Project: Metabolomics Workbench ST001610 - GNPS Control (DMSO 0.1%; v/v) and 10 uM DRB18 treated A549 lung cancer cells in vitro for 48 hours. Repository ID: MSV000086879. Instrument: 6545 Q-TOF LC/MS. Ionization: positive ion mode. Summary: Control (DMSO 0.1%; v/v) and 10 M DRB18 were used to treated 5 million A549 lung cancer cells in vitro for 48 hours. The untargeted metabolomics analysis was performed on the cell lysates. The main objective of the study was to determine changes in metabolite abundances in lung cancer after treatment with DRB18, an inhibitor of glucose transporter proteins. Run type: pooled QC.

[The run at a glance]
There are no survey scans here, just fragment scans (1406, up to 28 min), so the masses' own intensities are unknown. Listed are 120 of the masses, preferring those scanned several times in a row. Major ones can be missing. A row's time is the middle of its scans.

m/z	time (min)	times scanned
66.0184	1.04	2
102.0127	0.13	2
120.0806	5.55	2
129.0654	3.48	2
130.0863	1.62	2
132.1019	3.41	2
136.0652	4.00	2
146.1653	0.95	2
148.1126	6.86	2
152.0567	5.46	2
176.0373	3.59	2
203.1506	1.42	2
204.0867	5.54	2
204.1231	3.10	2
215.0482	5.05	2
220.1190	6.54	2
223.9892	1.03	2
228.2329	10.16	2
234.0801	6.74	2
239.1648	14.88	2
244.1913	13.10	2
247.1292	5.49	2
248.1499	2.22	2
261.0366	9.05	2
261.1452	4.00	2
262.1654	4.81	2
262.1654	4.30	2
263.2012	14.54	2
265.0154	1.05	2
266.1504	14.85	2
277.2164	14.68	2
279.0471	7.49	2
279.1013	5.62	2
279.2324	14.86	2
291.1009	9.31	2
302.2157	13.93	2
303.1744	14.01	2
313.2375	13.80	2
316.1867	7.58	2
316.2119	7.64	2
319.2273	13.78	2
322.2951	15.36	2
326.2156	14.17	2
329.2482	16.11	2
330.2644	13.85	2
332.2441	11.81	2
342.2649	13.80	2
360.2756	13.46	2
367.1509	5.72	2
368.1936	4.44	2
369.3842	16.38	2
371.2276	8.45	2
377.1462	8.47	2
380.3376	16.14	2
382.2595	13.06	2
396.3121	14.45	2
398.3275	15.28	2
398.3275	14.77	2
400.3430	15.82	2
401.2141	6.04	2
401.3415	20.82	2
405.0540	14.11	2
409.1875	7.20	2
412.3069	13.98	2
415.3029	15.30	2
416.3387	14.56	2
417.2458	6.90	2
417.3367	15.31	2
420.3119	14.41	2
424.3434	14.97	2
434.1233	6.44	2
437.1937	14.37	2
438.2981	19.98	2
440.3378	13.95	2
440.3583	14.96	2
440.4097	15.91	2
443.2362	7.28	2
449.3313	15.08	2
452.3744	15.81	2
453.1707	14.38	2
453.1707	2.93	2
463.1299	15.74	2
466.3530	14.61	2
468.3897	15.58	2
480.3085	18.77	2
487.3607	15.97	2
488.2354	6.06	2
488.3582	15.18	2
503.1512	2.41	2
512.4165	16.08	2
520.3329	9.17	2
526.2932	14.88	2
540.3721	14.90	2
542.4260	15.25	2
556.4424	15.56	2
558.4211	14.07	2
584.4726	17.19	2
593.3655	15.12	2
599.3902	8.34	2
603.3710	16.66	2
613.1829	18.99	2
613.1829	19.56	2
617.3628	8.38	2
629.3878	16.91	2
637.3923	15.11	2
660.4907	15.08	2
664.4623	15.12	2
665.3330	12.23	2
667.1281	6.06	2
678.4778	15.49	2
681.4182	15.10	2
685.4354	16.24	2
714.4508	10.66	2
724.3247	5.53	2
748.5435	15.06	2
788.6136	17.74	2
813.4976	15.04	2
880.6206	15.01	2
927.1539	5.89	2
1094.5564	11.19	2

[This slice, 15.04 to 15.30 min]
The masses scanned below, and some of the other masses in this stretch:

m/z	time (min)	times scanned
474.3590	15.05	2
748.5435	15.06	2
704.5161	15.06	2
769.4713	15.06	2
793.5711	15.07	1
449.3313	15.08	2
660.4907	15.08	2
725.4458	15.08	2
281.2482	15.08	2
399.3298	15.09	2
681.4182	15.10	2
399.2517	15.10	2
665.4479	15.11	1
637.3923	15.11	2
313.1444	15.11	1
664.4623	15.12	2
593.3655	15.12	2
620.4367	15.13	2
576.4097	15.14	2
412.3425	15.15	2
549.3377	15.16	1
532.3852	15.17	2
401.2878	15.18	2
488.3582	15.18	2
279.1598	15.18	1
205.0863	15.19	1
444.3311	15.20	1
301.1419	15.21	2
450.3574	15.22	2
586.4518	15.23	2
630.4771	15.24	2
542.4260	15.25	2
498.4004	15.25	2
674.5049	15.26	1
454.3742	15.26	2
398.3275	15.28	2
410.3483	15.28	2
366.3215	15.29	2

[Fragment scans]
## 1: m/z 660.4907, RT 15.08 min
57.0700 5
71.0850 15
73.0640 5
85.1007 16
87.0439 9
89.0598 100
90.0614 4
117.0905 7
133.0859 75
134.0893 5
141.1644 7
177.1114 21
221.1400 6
[M+NH4]+ of C32H66O12; a weak lead is CCCCCCCCCCOCCOCCOCCOCCOCCOCCOCCOCCOCCOCCOCCO or something close to it. Likely class: Organooxygen compounds.
Peak formulas, by exact mass: m/z 177.1114 C8H17O4+ | m/z 141.1644 C10H21+ | m/z 133.0859 C6H13O3+ | m/z 117.0905 C6H13O2+ | m/z 89.0598 C4H9O2+ | m/z 87.0439 C4H7O2+ | m/z 85.1007 C6H13+ | m/z 73.0640 C4H9O+ | m/z 71.0850 C5H11+ | m/z 57.0700 C4H9+

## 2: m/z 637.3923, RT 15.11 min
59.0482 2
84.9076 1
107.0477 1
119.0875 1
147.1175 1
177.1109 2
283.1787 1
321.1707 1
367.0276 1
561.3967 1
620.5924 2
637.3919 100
Best ion formula, uncertain: C30H62KO11+. Another ion of the same compound would help confirm this.

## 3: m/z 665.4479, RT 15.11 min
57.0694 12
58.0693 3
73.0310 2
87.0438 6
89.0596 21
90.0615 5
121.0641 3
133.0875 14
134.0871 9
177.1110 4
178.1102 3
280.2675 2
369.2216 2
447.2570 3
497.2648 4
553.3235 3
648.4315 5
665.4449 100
Appears at about the same time as scan 1, and the two masses fit one molecule, C32H66O12, as [M+NH4]+ there and [M+Na]+ here. That would make the ion C32H66NaO12+.

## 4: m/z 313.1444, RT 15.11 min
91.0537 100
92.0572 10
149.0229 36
Benzyl butyl phthalate, CCCCOC(=O)c1ccccc1C(=O)OCc1ccccc1 or a close isomer (C19H20O4, [M+H]+). Likely class: Benzene and substituted derivatives.
Peak formulas, by exact mass: m/z 149.0229 C8H5O3+ loss of C11H16O | m/z 91.0537 C7H7+

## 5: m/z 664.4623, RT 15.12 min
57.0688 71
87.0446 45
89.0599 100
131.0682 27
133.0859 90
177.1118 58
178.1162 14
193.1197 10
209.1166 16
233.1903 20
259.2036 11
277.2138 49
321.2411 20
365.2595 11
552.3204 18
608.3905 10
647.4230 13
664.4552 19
Likely formula C34H62O11 ([M+NH4]+, ion C34H66NO11+).
Peak formulas, by exact mass: m/z 664.4552 C34H66NO11+ (precursor) | m/z 321.2411 C20H33O3+ | m/z 233.1903 C16H25O+ | m/z 209.1166 C12H17O3+ | m/z 177.1118 C8H17O4+ | m/z 133.0859 C6H13O3+ | m/z 89.0599 C4H9O2+ | m/z 87.0446 C4H7O2+
Possible structures for C34H62O11 [M+NH4]+ (probability): Oxtoxynol-10, CC(C)(C)CC(C)(C)c1ccc(OCCOCCOCCOCCOCCOCCOCCOCCOCCOCCO)cc1: 0.48 | CCCCCCCCc1ccc(OCCOCCOCCOCCOCCOCCOCCOCCOCCOCCO)cc1: 0.10 | something else: 0.42

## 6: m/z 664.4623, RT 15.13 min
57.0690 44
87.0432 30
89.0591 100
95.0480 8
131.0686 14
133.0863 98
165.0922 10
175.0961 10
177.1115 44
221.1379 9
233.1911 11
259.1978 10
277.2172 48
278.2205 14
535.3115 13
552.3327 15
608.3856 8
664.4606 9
Fragments with one fitting formula: 133.0863 C6H13O3+, 89.0591 C4H9O2+. Commonly read as 133.0863 (polyethylene glycol unit), 89.0591 (polyethylene glycol unit), though other structures fit.

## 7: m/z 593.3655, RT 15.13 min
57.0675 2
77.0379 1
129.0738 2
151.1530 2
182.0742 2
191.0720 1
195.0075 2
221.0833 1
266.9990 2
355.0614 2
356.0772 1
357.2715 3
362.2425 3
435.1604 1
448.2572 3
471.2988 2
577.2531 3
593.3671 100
Fragments with one fitting formula: 77.0379 C6H5+.

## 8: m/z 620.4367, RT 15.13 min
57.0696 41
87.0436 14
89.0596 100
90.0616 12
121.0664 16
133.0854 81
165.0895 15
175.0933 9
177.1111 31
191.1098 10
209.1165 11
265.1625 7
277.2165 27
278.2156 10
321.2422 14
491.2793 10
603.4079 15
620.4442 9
Likely formula C32H58O10 ([M+NH4]+, ion C32H62NO10+).
Peak formulas, by exact mass: m/z 603.4079 C32H59O10+ loss of NH3 | m/z 321.2422 C20H33O3+ | m/z 277.2165 C18H29O2+ | m/z 209.1165 C12H17O3+ | m/z 177.1111 C8H17O4+ | m/z 133.0854 C6H13O3+ | m/z 89.0596 C4H9O2+ | m/z 87.0436 C4H7O2+ | m/z 57.0696 C4H9+
Possible structures for C32H58O10 [M+NH4]+ (probability): Igepal CA, CC(C)(C)CC(C)(C)c1ccc(OCCOCCOCCOCCOCCOCCOCCOCCOCCO)cc1: 0.48 | CCCCCCCCc1ccc(OCCOCCOCCOCCOCCOCCOCCOCCOCCO)cc1: 0.10 | something else: 0.42

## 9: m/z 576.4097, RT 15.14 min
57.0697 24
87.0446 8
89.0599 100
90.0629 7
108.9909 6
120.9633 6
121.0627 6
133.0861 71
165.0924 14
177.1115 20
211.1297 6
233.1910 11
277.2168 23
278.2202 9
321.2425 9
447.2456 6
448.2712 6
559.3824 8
Tentatively Anapoe-X-114, CC(C)(C)CC(C)(C)c1ccc(OCCOCCOCCOCCOCCOCCOCCOCCO)cc1 (C30H54O9, [M+NH4]+).
Peak formulas, by exact mass: m/z 559.3824 C30H55O9+ loss of NH3 | m/z 277.2168 C18H29O2+ | m/z 177.1115 C8H17O4+ | m/z 133.0861 C6H13O3+ | m/z 89.0599 C4H9O2+ | m/z 87.0446 C4H7O2+ | m/z 57.0697 C4H9+
Possible structures for C30H54O9 [M+NH4]+ (probability): Anapoe-X-114, CC(C)(C)CC(C)(C)c1ccc(OCCOCCOCCOCCOCCOCCOCCOCCO)cc1: 0.50 | CCCCCCCCc1ccc(OCCOCCOCCOCCOCCOCCOCCOCCO)cc1: 0.11 | something else: 0.39

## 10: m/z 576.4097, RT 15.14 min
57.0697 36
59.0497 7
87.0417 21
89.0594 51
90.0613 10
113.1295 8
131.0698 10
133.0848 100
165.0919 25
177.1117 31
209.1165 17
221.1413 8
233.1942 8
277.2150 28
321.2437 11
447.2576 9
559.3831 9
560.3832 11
Composition C30H58NO9+; not identified further.

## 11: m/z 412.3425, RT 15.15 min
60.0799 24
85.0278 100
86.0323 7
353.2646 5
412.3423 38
Composition C24H46NO4+; not identified further. Likely class: Fatty Acyls. This scan alone may not settle the call.
Peak formulas, by exact mass: m/z 412.3423 C24H46NO4+ (precursor) | m/z 85.0278 C4H5O2+ | m/z 60.0799 C3H10N+

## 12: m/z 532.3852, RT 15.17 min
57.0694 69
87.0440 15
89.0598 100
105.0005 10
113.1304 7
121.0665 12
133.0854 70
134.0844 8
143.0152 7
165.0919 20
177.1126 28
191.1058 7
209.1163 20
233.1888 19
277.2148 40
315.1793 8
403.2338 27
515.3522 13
Likely CC(C)(C)CC(C)(C)c1ccc(OCCOCCOCCOCCOCCOCCOCCO)cc1 (C28H50O8, [M+NH4]+). Likely class: Benzene and substituted derivatives.
Peak formulas, by exact mass: m/z 403.2338 C20H35O8+ from *c1ccc(OCCOCCOCCOCCOCCOCCOCCO)cc1 | m/z 315.1793 C16H27O6+ | m/z 277.2148 C18H29O2+ from *CCOCCOc1ccc(C(C)(C)CC(C)(C)C)cc1 | m/z 233.1888 C16H25O+ from *CCOc1ccc(C(C)(C)CC(C)(C)C)cc1 | m/z 209.1163 C12H17O3+ | m/z 191.1058 C12H15O2+ | m/z 87.0440 C4H7O2+ | m/z 57.0694 C4H9+ from *C(C)(C)C
Possible structures for C28H50O8 [M+NH4]+ (probability): CC(C)(C)CC(C)(C)c1ccc(OCCOCCOCCOCCOCCOCCOCCO)cc1: 0.76 | something else: 0.24

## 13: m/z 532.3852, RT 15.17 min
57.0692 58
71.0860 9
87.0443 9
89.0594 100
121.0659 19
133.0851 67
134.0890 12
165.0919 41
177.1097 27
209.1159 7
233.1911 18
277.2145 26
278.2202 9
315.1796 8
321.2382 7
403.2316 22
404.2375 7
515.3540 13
Likely CC(C)(C)CC(C)(C)c1ccc(OCCOCCOCCOCCOCCOCCOCCO)cc1 (C28H50O8, [M+NH4]+). Likely class: Benzene and substituted derivatives. This scan alone may not settle the call.
Peak formulas, by exact mass: m/z 403.2316 C20H35O8+ from *c1ccc(OCCOCCOCCOCCOCCOCCOCCO)cc1 | m/z 315.1796 C16H27O6+ | m/z 87.0443 C4H7O2+ | m/z 71.0860 C5H11+ from *CC(C)(C)C | m/z 57.0692 C4H9+ from *C(C)(C)C
Possible structures for C28H50O8 [M+NH4]+ (probability): CC(C)(C)CC(C)(C)c1ccc(OCCOCCOCCOCCOCCOCCOCCO)cc1: 0.74 | something else: 0.26

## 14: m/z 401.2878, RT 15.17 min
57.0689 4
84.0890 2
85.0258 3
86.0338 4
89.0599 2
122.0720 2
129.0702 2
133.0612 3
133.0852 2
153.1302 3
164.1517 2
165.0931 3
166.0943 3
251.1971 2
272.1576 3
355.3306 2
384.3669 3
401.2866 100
Fragments with one fitting formula: 129.0702 C10H9+, 89.0599 C4H9O2+. Commonly read as 89.0599 (polyethylene glycol unit), though other structures fit.

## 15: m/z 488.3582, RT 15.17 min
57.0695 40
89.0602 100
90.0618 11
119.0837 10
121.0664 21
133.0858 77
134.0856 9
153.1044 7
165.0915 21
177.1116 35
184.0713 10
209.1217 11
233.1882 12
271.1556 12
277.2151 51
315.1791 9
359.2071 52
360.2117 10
Likely CC(C)(C)CC(C)(C)c1ccc(OCCOCCOCCOCCOCCOCCO)cc1 (C26H46O7, [M+NH4]+). Likely class: Benzene and substituted derivatives.
Peak formulas, by exact mass: m/z 359.2071 C18H31O7+ from *c1ccc(OCCOCCOCCOCCOCCOCCO)cc1 | m/z 315.1791 C16H27O6+ loss of C10H23NO | m/z 165.0915 C10H13O2+ | m/z 57.0695 C4H9+ from *C(C)(C)C
Possible structures for C26H46O7 [M+NH4]+ (probability): CC(C)(C)CC(C)(C)c1ccc(OCCOCCOCCOCCOCCOCCO)cc1: 0.75 | something else: 0.25

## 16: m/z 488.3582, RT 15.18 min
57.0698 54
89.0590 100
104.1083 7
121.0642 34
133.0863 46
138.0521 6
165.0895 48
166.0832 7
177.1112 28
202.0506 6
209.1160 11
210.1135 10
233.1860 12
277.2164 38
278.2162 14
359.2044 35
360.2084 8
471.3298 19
Likely CC(C)(C)CC(C)(C)c1ccc(OCCOCCOCCOCCOCCOCCO)cc1 (C26H46O7, [M+NH4]+). Likely class: Benzene and substituted derivatives.
Peak formulas, by exact mass: m/z 471.3298 C26H47O7+ loss of NH3 | m/z 121.0642 C8H9O+ | m/z 57.0698 C4H9+ from *C(C)(C)C
Possible structures for C26H46O7 [M+NH4]+ (probability): CC(C)(C)CC(C)(C)c1ccc(OCCOCCOCCOCCOCCOCCO)cc1: 0.74 | something else: 0.26

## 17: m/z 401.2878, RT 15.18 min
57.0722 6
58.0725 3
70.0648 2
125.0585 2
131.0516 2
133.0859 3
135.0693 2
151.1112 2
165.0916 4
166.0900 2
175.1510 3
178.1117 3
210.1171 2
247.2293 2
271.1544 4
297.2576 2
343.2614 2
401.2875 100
Fragments with one fitting formula: 165.0916 C10H13O2+, 133.0859 C6H13O3+, 70.0648 C4H8N+. Commonly read as 133.0859 (polyethylene glycol unit), 70.0648 (proline immonium), though other structures fit.

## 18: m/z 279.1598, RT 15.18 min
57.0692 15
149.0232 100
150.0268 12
[M+H]+ of C16H22O4; a weak lead is Dibutyl phthalate, CCCCOC(=O)c1ccccc1C(=O)OCCCC or something close to it. Likely class: Benzene and substituted derivatives.
Peak formulas, by exact mass: m/z 149.0232 C8H5O3+ loss of C8H18O | m/z 57.0692 C4H9+

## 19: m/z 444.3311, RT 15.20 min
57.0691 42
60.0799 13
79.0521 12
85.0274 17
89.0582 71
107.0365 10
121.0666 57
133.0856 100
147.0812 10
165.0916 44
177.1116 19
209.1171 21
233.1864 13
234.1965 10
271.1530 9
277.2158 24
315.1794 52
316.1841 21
Fragments with one fitting formula: 165.0916 C10H13O2+, 133.0856 C6H13O3+. Commonly read as 133.0856 (polyethylene glycol unit), though other structures fit.

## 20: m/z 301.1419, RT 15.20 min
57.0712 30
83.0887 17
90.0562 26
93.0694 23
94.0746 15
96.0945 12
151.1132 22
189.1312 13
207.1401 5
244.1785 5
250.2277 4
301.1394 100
Elutes with scan 18, and together they fit one molecule, C16H22O4, as [M+H]+ there and [M+Na]+ here. The ion is then C16H22NaO4+.

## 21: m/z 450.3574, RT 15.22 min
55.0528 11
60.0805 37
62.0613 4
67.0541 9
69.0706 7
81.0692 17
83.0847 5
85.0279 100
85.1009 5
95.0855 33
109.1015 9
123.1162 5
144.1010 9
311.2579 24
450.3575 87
Lipid: CAR 20:3 (C27H47NO4, [M+H]+).
Peak formulas, by exact mass: m/z 450.3575 C27H48NO4+ (precursor) | m/z 311.2579 C19H35O3+ loss of C8H13NO | m/z 144.1010 C7H14NO2+ | m/z 123.1162 C9H15+ | m/z 109.1015 C8H13+ | m/z 95.0855 C7H11+ | m/z 85.1009 C6H13+ | m/z 85.0279 C4H5O2+ | m/z 83.0847 C6H11+ | m/z 81.0692 C6H9+ | m/z 69.0706 C5H9+ | m/z 67.0541 C5H7+ | m/z 60.0805 C3H10N+

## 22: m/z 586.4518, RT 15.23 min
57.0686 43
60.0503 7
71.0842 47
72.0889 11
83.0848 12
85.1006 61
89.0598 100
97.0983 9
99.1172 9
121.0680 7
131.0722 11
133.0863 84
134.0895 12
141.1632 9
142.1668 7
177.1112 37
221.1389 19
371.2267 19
[M+NH4]+ of C29H60O10; a weak lead is CCCCCCCCCCCOCCOCCOCCOCCOCCOCCOCCOCCOCCO or something close to it. Likely class: Organooxygen compounds.
Peak formulas, by exact mass: m/z 371.2267 C16H35O9+ | m/z 221.1389 C10H21O5+ | m/z 177.1112 C8H17O4+ | m/z 141.1632 C10H21+ | m/z 133.0863 C6H13O3+ | m/z 99.1172 C7H15+ | m/z 89.0598 C4H9O2+ | m/z 85.1006 C6H13+ | m/z 83.0848 C6H11+

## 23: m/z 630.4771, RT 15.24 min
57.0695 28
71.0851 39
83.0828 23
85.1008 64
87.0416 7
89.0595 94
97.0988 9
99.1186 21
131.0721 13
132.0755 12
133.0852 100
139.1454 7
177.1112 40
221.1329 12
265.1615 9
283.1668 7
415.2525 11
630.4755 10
[M+NH4]+ of C31H64O11; a weak lead is CCCCCCCCCCCOCCOCCOCCOCCOCCOCCOCCOCCOCCOCCO or something close to it. Likely class: Organooxygen compounds.
Peak formulas, by exact mass: m/z 630.4755 C31H68NO11+ (precursor) | m/z 415.2525 C18H39O10+ | m/z 221.1329 C17H17+ | m/z 177.1112 C8H17O4+ | m/z 133.0852 C6H13O3+ | m/z 89.0595 C4H9O2+ | m/z 85.1008 C6H13+ | m/z 71.0851 C5H11+ | m/z 57.0695 C4H9+

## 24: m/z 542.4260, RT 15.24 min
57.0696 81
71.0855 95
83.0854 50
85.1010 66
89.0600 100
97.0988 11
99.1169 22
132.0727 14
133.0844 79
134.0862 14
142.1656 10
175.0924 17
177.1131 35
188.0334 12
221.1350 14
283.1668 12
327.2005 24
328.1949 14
Likely formula C27H56O9 ([M+NH4]+, ion C27H60NO9+). Likely class: Organooxygen compounds.
Peak formulas, by exact mass: m/z 328.1949 C13H30NO8+ | m/z 327.2005 C14H31O8+ | m/z 99.1169 C7H15+ | m/z 89.0600 C4H9O2+ | m/z 85.1010 C6H13+ | m/z 83.0854 C6H11+ | m/z 71.0855 C5H11+ | m/z 57.0696 C4H9+

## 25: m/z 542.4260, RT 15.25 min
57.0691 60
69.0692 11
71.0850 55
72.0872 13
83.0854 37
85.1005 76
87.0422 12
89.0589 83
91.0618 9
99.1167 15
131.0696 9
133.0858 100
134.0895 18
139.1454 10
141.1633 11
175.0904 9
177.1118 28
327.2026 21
Likely formula C27H56O9 ([M+NH4]+, ion C27H60NO9+). Likely class: Organooxygen compounds.
Peak formulas, by exact mass: m/z 177.1118 C8H17O4+ | m/z 141.1633 C10H21+ | m/z 133.0858 C6H13O3+ | m/z 131.0696 C6H11O3+ | m/z 99.1167 C7H15+ | m/z 89.0589 C4H9O2+ | m/z 85.1005 C6H13+ | m/z 83.0854 C6H11+ | m/z 71.0850 C5H11+ | m/z 69.0692 C5H9+ | m/z 57.0691 C4H9+

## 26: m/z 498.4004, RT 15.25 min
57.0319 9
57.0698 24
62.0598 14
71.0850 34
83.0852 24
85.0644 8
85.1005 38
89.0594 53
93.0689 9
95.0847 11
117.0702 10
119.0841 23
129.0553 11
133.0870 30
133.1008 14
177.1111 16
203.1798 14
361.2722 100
Likely formula C25H52O8 ([M+NH4]+, ion C25H56NO8+). Likely class: Organooxygen compounds. This scan alone may not settle the call.
Peak formulas, by exact mass: m/z 203.1798 C15H23+ | m/z 177.1111 C8H17O4+ | m/z 133.1008 C10H13+ | m/z 129.0553 C6H9O3+ | m/z 117.0702 C9H9+ | m/z 95.0847 C7H11+ | m/z 93.0689 C7H9+ | m/z 89.0594 C4H9O2+ | m/z 85.1005 C6H13+ | m/z 85.0644 C5H9O+ | m/z 83.0852 C6H11+ | m/z 71.0850 C5H11+ | m/z 57.0698 C4H9+
Possible structures for C25H52O8 [M+NH4]+ (probability): CCCCOCC(C)OCC(C)OCC(C)OCC(C)OCC(C)OCC(C)OCC(C)O: 0.12 | something else: 0.88

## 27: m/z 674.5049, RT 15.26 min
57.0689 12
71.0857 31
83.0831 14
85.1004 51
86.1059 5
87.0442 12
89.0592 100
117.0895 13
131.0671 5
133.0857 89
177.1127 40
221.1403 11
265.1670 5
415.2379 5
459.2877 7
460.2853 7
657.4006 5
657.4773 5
[M+NH4]+ of C33H68O12; a weak lead is CCCCCCCCCCCOCCOCCOCCOCCOCCOCCOCCOCCOCCOCCOCCO or something close to it. Likely class: Organooxygen compounds.
Peak formulas, by exact mass: m/z 657.4773 C33H69O12+ loss of NH3 | m/z 221.1403 C13H19NO2+• | m/z 177.1127 C8H17O4+ | m/z 133.0857 C6H13O3+ | m/z 89.0592 C4H9O2+ | m/z 87.0442 C4H7O2+ | m/z 85.1004 C6H13+ | m/z 71.0857 C5H11+ | m/z 57.0689 C4H9+

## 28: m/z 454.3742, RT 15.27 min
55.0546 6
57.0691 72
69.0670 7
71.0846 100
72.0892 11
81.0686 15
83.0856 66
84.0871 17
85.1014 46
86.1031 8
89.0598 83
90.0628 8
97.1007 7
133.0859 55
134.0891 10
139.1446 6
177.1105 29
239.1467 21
Fragments with one fitting formula: 133.0859 C6H13O3+, 97.1007 C7H13+, 89.0598 C4H9O2+, 85.1014 C6H13+, 83.0856 C6H11+, 57.0691 C4H9+, 55.0546 C4H7+. Commonly read as 133.0859 (polyethylene glycol unit), 89.0598 (polyethylene glycol unit), though other structures fit.

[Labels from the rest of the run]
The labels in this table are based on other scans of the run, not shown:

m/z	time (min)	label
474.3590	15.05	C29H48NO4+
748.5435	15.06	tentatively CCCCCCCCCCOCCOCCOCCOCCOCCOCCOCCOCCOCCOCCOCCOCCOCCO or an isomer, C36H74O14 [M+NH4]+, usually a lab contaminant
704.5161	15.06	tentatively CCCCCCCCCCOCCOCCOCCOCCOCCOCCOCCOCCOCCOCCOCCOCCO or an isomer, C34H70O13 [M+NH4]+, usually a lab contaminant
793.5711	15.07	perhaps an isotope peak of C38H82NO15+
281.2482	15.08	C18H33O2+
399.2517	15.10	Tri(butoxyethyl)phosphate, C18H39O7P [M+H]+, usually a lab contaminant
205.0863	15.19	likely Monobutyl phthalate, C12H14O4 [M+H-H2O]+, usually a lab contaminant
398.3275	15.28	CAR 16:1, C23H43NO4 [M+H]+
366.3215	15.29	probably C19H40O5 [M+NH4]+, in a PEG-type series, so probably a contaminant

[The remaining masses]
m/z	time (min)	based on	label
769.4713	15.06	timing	probably [M+K]+ of the molecule that gives 748.5435 (C36H74O14), usually a lab contaminant
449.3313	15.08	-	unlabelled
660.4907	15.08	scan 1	tentatively CCCCCCCCCCOCCOCCOCCOCCOCCOCCOCCOCCOCCOCCOCCO or an isomer, C32H66O12 [M+NH4]+, usually a lab contaminant
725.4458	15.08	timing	probably [M+K]+ of the molecule that gives 704.5161 (C34H70O13), usually a lab contaminant
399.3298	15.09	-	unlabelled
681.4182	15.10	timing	probably [M+K]+ of the molecule that gives 660.4907 (tentatively CCCCCCCCCCOCCOCCOCCOCCOCCOCCOCCOCCOCCOCCOCCO or an isomer), usually a lab contaminant
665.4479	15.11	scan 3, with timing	probably [M+Na]+ of the molecule that gives 660.4907 (tentatively CCCCCCCCCCOCCOCCOCCOCCOCCOCCOCCOCCOCCOCCOCCO or an isomer), usually a lab contaminant
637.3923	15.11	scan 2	tentatively C30H62KO11+, in a PEG-type series, so probably a contaminant
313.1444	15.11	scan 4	Benzyl butyl phthalate or an isomer, C19H20O4 [M+H]+, usually a lab contaminant
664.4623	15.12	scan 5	probably C34H62O11 [M+NH4]+, in a PEG-type series, so probably a contaminant
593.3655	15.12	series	likely an ethoxylated polymer, one of a series with steps of C2H4O
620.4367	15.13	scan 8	probably C32H58O10 [M+NH4]+, in a PEG-type series, so probably a contaminant
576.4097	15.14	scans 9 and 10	tentatively Anapoe-X-114, C30H54O9 [M+NH4]+, usually a lab contaminant
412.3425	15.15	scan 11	probably C24H46NO4+
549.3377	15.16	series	likely an ethoxylated polymer, one of a series with steps of C2H4O
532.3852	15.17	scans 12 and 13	likely CC(C)(C)CC(C)(C)c1ccc(OCCOCCOCCOCCOCCOCCOCCO)cc1, C28H50O8 [M+NH4]+, usually a lab contaminant
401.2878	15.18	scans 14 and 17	unlabelled
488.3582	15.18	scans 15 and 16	likely CC(C)(C)CC(C)(C)c1ccc(OCCOCCOCCOCCOCCOCCO)cc1, C26H46O7 [M+NH4]+, usually a lab contaminant
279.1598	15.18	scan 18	tentatively Dibutyl phthalate or an isomer, C16H22O4 [M+H]+, usually a lab contaminant
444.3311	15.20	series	likely an ethoxylated polymer, one of a series with steps of C2H4O
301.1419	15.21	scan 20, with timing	probably [M+Na]+ of the molecule that gives 279.1598 (tentatively Dibutyl phthalate or an isomer), usually a lab contaminant
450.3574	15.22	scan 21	CAR 20:3, C27H47NO4 [M+H]+
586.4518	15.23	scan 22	tentatively CCCCCCCCCCCOCCOCCOCCOCCOCCOCCOCCOCCOCCO or an isomer, C29H60O10 [M+NH4]+, usually a lab contaminant
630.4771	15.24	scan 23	tentatively CCCCCCCCCCCOCCOCCOCCOCCOCCOCCOCCOCCOCCOCCO or an isomer, C31H64O11 [M+NH4]+, usually a lab contaminant
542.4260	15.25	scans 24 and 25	probably C27H56O9 [M+NH4]+, in a PEG-type series, so probably a contaminant
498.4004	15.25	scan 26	probably C25H52O8 [M+NH4]+, in a PEG-type series, so probably a contaminant
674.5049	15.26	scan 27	tentatively CCCCCCCCCCCOCCOCCOCCOCCOCCOCCOCCOCCOCCOCCOCCO or an isomer, C33H68O12 [M+NH4]+, usually a lab contaminant
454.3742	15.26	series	likely an ethoxylated polymer, one of a series with steps of C2H4O
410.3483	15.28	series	likely an ethoxylated polymer, one of a series with steps of C2H4O

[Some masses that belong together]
- At 15.06 min, 2 masses probably come from one molecule, tentatively CCCCCCCCCCOCCOCCOCCOCCOCCOCCOCCOCCOCCOCCOCCOCCOCCO or an isomer (C36H74O14), usually a lab contaminant: 748.5435 [M+NH4]+ and 769.4713 [M+K]+.
- At 15.06 min, 2 masses probably come from one molecule, tentatively CCCCCCCCCCOCCOCCOCCOCCOCCOCCOCCOCCOCCOCCOCCOCCO or an isomer (C34H70O13), usually a lab contaminant: 704.5161 [M+NH4]+ and 725.4458 [M+K]+.
- At 15.08 min, 3 masses probably come from one molecule, tentatively CCCCCCCCCCOCCOCCOCCOCCOCCOCCOCCOCCOCCOCCOCCO or an isomer (C32H66O12), usually a lab contaminant: 660.4907 [M+NH4]+, 665.4479 [M+Na]+ and 681.4182 [M+K]+.
- At 15.18 min, 2 masses probably come from one molecule, tentatively Dibutyl phthalate or an isomer (C16H22O4), usually a lab contaminant: 279.1598 [M+H]+ and 301.1419 [M+Na]+.